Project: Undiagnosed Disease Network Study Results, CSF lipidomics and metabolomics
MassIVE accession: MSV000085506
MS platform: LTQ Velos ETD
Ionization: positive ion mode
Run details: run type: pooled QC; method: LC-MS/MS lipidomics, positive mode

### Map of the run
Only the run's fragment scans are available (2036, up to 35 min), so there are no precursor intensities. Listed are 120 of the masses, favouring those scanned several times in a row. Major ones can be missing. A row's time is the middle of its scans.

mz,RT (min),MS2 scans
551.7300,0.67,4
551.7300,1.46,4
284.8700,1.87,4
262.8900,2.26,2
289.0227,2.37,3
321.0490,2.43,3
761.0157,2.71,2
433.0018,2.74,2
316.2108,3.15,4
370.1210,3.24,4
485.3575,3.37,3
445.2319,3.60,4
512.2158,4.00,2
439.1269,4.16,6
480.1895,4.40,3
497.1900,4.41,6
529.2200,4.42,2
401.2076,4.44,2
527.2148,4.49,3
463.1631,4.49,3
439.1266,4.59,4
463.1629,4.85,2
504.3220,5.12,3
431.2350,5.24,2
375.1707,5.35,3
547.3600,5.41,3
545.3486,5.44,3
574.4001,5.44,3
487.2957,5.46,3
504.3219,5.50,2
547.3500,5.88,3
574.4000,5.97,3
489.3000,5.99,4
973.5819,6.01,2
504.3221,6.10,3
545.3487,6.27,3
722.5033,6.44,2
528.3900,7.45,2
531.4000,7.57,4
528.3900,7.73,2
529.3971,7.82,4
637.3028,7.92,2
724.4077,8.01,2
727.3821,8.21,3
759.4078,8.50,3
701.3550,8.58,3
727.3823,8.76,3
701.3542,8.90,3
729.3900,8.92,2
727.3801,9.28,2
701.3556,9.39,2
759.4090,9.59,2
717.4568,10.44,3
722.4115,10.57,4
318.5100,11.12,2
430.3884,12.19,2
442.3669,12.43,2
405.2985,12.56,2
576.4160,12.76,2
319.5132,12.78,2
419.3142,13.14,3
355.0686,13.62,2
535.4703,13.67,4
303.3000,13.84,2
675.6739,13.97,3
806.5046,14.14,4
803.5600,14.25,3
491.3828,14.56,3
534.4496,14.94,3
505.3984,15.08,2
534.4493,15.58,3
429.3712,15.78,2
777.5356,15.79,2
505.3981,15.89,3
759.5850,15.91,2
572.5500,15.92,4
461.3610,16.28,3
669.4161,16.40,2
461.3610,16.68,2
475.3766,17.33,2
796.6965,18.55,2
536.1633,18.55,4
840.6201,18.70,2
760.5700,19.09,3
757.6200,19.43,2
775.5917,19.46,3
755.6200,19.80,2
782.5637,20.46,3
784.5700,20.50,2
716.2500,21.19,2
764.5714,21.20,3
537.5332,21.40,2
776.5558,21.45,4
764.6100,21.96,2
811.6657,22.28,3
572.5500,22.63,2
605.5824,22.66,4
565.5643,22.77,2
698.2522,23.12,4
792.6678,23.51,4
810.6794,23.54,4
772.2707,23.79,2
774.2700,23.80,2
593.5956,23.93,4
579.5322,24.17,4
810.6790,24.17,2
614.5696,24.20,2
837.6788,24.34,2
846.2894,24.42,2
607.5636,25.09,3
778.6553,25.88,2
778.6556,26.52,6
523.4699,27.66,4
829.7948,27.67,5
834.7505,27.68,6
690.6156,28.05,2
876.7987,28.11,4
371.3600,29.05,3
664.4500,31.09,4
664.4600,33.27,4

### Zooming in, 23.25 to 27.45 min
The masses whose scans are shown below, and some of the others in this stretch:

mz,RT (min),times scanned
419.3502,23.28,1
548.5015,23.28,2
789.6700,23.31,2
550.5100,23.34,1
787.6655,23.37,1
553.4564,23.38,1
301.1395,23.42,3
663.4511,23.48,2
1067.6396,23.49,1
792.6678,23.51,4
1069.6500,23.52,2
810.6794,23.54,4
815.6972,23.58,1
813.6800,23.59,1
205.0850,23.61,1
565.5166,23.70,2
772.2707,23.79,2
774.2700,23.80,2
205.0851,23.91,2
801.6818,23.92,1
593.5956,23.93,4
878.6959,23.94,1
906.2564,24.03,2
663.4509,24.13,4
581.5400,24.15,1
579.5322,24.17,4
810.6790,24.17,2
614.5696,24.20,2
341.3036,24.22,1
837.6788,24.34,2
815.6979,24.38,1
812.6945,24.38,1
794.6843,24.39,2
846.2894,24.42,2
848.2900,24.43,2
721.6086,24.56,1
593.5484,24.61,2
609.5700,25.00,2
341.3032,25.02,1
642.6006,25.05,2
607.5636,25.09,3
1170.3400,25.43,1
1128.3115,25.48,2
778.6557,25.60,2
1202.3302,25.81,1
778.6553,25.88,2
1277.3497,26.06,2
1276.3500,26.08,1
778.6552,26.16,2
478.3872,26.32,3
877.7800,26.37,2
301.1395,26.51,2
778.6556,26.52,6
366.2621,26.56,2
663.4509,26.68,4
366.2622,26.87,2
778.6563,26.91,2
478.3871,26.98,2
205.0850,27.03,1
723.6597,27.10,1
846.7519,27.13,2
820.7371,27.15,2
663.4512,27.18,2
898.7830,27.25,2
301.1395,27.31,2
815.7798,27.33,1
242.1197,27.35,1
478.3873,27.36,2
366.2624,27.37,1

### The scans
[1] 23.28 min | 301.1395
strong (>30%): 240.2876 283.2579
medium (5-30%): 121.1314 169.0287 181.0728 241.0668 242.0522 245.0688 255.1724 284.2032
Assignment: Composition C16H22NaO4+; not identified further. This ion alone may not settle the call.

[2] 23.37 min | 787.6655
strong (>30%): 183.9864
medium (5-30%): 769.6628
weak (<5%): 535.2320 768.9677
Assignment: Best ion formula, uncertain: C45H92N2O6P+.

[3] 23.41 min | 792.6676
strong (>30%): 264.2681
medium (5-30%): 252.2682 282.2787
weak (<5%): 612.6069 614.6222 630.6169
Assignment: Probably HexCer 42:2;O2, C48H91NO8, as [M+H-H2O]+.
Assigned peaks:
- 614.6222 C42H80NO+
- 282.2787 C18H36NO+
- 264.2681 C18H34N+
- 252.2682 C17H34N+

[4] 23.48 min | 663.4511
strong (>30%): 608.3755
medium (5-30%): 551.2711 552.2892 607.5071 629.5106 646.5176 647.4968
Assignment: Composition C42H64O4P+; not identified further. A better scan would help confirm this. Much of the strong signal is not assigned to this ion.

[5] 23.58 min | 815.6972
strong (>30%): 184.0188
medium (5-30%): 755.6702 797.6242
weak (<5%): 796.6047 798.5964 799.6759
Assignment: Best ion formula, uncertain: C47H96N2O6P+.

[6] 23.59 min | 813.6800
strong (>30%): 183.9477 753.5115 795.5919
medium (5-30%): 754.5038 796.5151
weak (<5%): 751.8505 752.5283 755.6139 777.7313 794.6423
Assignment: Best ion formula, uncertain: C47H94N2O6P+. A better scan would help confirm this. Much of the strong signal is not assigned to this ion.

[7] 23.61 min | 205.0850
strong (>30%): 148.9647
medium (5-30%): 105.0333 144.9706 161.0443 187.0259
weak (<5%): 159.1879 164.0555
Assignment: Best ion formula, uncertain: C12H13O3+. A better scan would help confirm this. Much of the strong signal is not assigned to this ion.

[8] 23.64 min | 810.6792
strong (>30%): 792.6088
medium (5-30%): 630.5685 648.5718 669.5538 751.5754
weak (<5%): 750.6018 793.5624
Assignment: Composition C48H92NO8+; not identified further. A better scan would help confirm this. Much of the strong signal is not assigned to this ion.

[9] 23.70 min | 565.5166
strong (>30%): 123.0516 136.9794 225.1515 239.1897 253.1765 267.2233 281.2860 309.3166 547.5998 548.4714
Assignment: Best ion formula, uncertain: C36H69O4+. A better scan would help confirm this.

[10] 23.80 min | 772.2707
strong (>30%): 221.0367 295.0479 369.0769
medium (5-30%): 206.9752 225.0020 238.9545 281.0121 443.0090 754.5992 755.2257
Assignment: Likely siloxane background ion. A better scan would help confirm this.

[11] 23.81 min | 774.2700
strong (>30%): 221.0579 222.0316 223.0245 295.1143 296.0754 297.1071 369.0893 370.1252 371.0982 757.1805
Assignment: Likely siloxane background ion. A better scan would help confirm this.

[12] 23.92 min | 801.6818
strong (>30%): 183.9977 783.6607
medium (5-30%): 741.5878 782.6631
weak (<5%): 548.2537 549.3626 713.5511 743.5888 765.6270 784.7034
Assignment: Best ion formula, uncertain: C46H94N2O6P+. A better scan would help confirm this.

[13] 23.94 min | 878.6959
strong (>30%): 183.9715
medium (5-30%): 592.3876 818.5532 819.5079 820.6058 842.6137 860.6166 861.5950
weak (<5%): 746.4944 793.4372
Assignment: Best ion formula, uncertain: C52H97NO7P+. A better scan would help confirm this. Much of the strong signal is not assigned to this ion.

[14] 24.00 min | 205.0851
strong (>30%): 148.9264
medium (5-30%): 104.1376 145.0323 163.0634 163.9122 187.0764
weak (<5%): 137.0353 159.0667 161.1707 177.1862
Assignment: Best ion formula, uncertain: C12H13O3+. A better scan would help confirm this. Much of the strong signal is not assigned to this ion.

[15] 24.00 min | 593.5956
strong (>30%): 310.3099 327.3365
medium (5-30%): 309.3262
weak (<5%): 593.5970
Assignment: Likely CCCCCCCCCCCCCCCCCC(=O)NCCNC(=O)CCCCCCCCCCCCCCCCC or a close isomer (C38H76N2O2, [M+H]+). Class: Fatty Acyls.
Assigned peaks:
- 593.5970 precursor
- 327.3365 C20H43N2O+
- 310.3099 C20H40NO+
- 309.3262 C20H41N2+

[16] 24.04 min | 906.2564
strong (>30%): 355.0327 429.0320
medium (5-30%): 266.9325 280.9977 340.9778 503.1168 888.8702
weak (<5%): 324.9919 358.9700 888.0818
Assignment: Likely siloxane background ion. A better scan would help confirm this.

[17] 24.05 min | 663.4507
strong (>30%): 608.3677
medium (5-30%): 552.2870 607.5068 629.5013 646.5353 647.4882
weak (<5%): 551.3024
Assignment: Composition C42H64O4P+; not identified further. A better scan would help confirm this. Much of the strong signal is not assigned to this ion.

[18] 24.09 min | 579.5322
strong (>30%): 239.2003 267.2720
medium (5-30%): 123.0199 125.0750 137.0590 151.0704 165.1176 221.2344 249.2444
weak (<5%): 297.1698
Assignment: Composition C37H71O4+; not identified further. A better scan would help confirm this.

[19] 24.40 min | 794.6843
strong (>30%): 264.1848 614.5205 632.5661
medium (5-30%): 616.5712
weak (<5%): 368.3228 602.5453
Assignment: Composition C48H92NO7+; not identified further. A better scan would help confirm this.

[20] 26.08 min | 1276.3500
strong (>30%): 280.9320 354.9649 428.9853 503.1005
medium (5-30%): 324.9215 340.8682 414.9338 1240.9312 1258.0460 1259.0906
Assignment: Likely siloxane background ion. A better scan would help confirm this.

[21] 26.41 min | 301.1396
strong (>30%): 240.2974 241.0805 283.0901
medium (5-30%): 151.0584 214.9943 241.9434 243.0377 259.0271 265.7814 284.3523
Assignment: Composition C16H22NaO4+; not identified further. This ion alone may not settle the call.

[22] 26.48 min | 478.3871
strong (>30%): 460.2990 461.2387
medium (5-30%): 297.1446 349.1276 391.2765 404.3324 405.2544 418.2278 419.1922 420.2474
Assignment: Best ion formula, uncertain: C29H52NO4+. Much of the strong signal is not assigned to this ion.

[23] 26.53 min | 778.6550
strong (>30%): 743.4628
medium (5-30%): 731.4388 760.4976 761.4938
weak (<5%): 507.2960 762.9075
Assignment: Best ion formula, uncertain: C47H88NO7+. A better scan would help confirm this. Much of the strong signal is not assigned to this ion.

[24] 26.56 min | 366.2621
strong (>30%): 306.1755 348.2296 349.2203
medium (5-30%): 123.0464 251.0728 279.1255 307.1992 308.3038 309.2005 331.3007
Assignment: Best ion formula, uncertain: C21H36NO4+. Much of the strong signal is not assigned to this ion.

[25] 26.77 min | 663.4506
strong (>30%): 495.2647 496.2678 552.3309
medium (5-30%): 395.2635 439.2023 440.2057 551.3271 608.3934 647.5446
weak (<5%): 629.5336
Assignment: Likely Tris(2,4-di-tert-butylphenyl)phosphate, CC(C)(C)c1ccc(OP(=O)(Oc2ccc(C(C)(C)C)cc2C(C)(C)C)Oc2ccc(C(C)(C)C)cc2C(C)(C)C)c(C(C)(C)C)c1 (C42H63O4P, [M+H]+).

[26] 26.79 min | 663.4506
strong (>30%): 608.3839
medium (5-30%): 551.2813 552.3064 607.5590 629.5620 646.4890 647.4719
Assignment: Composition C42H64O4P+; not identified further. A better scan would help confirm this. Much of the strong signal is not assigned to this ion.

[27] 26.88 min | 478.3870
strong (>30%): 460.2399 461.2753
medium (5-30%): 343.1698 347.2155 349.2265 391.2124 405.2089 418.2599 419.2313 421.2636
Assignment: Best ion formula, uncertain: C29H52NO4+. A better scan would help confirm this. Much of the strong signal is not assigned to this ion.

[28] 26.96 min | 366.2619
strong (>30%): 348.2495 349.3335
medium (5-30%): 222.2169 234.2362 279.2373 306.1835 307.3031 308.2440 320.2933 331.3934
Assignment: Best ion formula, uncertain: C21H36NO4+. A better scan would help confirm this.

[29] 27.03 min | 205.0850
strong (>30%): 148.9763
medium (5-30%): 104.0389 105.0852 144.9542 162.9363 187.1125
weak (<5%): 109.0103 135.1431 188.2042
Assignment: Best ion formula, uncertain: C12H13O3+. A better scan would help confirm this. Much of the strong signal is not assigned to this ion.

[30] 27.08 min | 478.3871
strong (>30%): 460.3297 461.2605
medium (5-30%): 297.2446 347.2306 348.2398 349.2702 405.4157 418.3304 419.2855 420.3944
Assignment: Best ion formula, uncertain: C29H52NO4+. A better scan would help confirm this. Much of the strong signal is not assigned to this ion.

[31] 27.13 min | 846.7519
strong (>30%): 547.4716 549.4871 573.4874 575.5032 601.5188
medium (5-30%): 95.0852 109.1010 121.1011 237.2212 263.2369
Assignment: [M+NH4]+ of TG 50:3, C53H96O6 (rule-based lipid annotation).
Assigned peaks:
- 601.5188 C39H69O4+
- 575.5032 C37H67O4+
- 573.4874 C37H65O4+
- 549.4871 C35H65O4+
- 547.4716 C35H63O4+
- 263.2369 C18H31O+
- 237.2212 C16H29O+
- 121.1011 C9H13+
- 109.1010 C8H13+
- 95.0852 C7H11+

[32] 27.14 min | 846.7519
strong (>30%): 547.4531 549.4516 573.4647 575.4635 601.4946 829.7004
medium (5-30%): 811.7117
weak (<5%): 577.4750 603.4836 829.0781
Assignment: Best ion formula, uncertain: C53H100NO6+.

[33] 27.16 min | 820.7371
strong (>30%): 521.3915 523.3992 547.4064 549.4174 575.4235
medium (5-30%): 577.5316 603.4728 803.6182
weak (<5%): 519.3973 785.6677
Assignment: Composition C51H98NO6+; not identified further. A better scan would help confirm this. Much of the strong signal is not assigned to this ion.

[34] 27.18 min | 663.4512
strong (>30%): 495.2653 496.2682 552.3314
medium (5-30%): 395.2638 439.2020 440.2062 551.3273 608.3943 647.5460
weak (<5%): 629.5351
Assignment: Likely Tris(2,4-di-tert-butylphenyl)phosphate, CC(C)(C)c1ccc(OP(=O)(Oc2ccc(C(C)(C)C)cc2C(C)(C)C)Oc2ccc(C(C)(C)C)cc2C(C)(C)C)c(C(C)(C)C)c1 (C42H63O4P, [M+H]+).

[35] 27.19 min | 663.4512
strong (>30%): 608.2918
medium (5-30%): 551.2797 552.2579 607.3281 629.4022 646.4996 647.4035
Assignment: Composition C42H64O4P+; not identified further. A better scan would help confirm this. Much of the strong signal is not assigned to this ion.

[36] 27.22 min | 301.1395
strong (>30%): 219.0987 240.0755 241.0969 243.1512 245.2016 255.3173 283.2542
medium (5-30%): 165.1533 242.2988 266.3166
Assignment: Best ion formula, uncertain: C16H22NaO4+. A better scan would help confirm this.

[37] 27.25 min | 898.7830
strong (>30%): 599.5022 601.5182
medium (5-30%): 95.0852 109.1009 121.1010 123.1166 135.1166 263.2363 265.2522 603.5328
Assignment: Level 3: TG 54:5 | C57H100O6 | [M+NH4]+.
Assigned peaks:
- 603.5328 C39H71O4+
- 601.5182 C39H69O4+
- 599.5022 C39H67O4+
- 265.2522 C18H33O+
- 263.2363 C18H31O+
- 135.1166 C10H15+
- 123.1166 C9H15+
- 121.1010 C9H13+
- 109.1009 C8H13+
- 95.0852 C7H11+

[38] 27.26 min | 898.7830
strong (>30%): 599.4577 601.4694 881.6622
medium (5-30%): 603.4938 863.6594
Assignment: Composition C57H104NO6+; not identified further. A better scan would help confirm this.

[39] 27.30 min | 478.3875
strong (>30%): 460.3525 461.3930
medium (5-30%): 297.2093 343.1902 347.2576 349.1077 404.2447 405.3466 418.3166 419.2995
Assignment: Best ion formula, uncertain: C29H52NO4+. Much of the strong signal is not assigned to this ion.

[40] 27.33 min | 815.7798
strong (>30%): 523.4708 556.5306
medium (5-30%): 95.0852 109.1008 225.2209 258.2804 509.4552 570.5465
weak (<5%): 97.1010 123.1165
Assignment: Small ions: 109.1008 C8H13+, 95.0852 C7H11+. No formula scored well. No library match.

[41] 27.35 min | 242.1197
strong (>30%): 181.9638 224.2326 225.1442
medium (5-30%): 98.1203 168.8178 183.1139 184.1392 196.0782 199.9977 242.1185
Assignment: Losses from the precursor: C2H6O to 196.0782. No formula scored well. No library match.

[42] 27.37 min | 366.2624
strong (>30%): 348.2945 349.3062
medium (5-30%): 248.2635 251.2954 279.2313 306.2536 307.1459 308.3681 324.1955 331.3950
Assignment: Best ion formula, uncertain: C21H36NO4+. Much of the strong signal is not assigned to this ion.

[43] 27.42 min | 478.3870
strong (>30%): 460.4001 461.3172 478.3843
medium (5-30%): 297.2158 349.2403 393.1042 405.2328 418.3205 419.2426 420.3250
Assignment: Best ion formula, uncertain: C29H52NO4+. A better scan would help confirm this. Much of the strong signal is not assigned to this ion.

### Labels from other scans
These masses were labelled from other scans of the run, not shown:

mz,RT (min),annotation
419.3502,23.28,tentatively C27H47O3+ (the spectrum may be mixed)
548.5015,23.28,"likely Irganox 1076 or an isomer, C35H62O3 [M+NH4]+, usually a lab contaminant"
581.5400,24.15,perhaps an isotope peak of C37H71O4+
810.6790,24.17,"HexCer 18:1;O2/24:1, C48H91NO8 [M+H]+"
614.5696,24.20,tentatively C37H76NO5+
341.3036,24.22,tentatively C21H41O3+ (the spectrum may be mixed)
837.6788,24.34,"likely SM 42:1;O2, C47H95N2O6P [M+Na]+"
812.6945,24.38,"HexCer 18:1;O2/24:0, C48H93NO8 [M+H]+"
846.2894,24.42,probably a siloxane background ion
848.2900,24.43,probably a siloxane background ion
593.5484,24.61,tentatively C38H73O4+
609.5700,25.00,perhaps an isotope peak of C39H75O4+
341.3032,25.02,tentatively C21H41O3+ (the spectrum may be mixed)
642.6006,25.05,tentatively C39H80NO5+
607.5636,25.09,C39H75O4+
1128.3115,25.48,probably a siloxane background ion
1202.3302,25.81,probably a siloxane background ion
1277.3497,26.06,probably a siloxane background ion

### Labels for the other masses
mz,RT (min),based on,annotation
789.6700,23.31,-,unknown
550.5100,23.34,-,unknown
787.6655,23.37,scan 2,tentatively C45H92N2O6P+
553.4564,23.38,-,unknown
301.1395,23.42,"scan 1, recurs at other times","probably C16H22NaO4+ (perhaps background, or a peak's tail)"
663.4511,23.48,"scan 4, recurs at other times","probably C42H64O4P+ (the spectrum may be mixed) (perhaps background, or a peak's tail)"
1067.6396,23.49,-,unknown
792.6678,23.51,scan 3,"likely HexCer 42:2;O2, C48H91NO8 [M+H-H2O]+"
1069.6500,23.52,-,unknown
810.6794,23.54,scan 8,probably C48H92NO8+ (the spectrum may be mixed)
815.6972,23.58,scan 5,tentatively C47H96N2O6P+
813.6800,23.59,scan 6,tentatively C47H94N2O6P+ (the spectrum may be mixed)
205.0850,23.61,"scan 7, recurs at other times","tentatively C12H13O3+ (the spectrum may be mixed) (perhaps background, or a peak's tail)"
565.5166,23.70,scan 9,tentatively C36H69O4+
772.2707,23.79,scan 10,probably a siloxane background ion
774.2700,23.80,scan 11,probably a siloxane background ion
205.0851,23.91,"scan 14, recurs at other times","tentatively C12H13O3+ (the spectrum may be mixed) (perhaps background, or a peak's tail)"
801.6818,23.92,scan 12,tentatively C46H94N2O6P+
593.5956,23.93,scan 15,"likely CCCCCCCCCCCCCCCCCC(=O)NCCNC(=O)CCCCCCCCCCCCCCCCC or an isomer, C38H76N2O2 [M+H]+, usually a lab contaminant"
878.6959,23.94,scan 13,tentatively C52H97NO7P+ (the spectrum may be mixed)
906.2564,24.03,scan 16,probably a siloxane background ion
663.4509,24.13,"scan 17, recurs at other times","probably C42H64O4P+ (the spectrum may be mixed) (perhaps background, or a peak's tail)"
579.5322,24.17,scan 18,probably C37H71O4+
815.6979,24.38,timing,probably [M+H]+ of the molecule that gives 837.6788 (likely SM 42:1;O2)
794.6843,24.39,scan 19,probably C48H92NO7+
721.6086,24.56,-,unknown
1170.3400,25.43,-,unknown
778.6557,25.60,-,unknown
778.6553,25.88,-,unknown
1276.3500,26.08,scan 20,probably a siloxane background ion
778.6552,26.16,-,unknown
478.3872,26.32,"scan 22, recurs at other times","tentatively C29H52NO4+ (the spectrum may be mixed) (perhaps background, or a peak's tail)"
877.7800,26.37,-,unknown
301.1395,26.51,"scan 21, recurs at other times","probably C16H22NaO4+ (perhaps background, or a peak's tail)"
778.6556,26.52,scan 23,tentatively C47H88NO7+ (the spectrum may be mixed)
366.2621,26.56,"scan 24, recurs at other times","tentatively C21H36NO4+ (the spectrum may be mixed) (perhaps background, or a peak's tail)"
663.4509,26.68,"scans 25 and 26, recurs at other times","likely Tris(2,4-di-tert-butylphenyl)phosphate, C42H63O4P [M+H]+, usually a lab contaminant (perhaps background, or a peak's tail)"
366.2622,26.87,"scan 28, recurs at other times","tentatively C21H36NO4+ (perhaps background, or a peak's tail)"
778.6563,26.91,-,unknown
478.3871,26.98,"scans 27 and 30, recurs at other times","tentatively C29H52NO4+ (the spectrum may be mixed) (perhaps background, or a peak's tail)"
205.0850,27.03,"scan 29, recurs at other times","tentatively C12H13O3+ (the spectrum may be mixed) (perhaps background, or a peak's tail)"
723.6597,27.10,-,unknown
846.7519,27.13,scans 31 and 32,"TG 50:3, C53H96O6 [M+NH4]+"
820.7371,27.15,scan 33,probably C51H98NO6+ (the spectrum may be mixed)
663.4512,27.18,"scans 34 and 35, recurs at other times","likely Tris(2,4-di-tert-butylphenyl)phosphate, C42H63O4P [M+H]+, usually a lab contaminant (perhaps background, or a peak's tail)"
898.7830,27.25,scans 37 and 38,"TG 54:5, C57H100O6 [M+NH4]+"
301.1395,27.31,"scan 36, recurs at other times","tentatively C16H22NaO4+ (perhaps background, or a peak's tail)"
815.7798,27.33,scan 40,unknown
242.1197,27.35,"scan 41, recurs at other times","unknown (perhaps background, or a peak's tail)"
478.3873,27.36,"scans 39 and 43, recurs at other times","tentatively C29H52NO4+ (the spectrum may be mixed) (perhaps background, or a peak's tail)"
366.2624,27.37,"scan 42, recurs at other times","tentatively C21H36NO4+ (the spectrum may be mixed) (perhaps background, or a peak's tail)"

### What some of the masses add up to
- At 24.34 min, 2 masses probably come from one molecule, likely SM 42:1;O2 (C47H95N2O6P): 837.6788 [M+Na]+ and 815.6979 [M+H]+.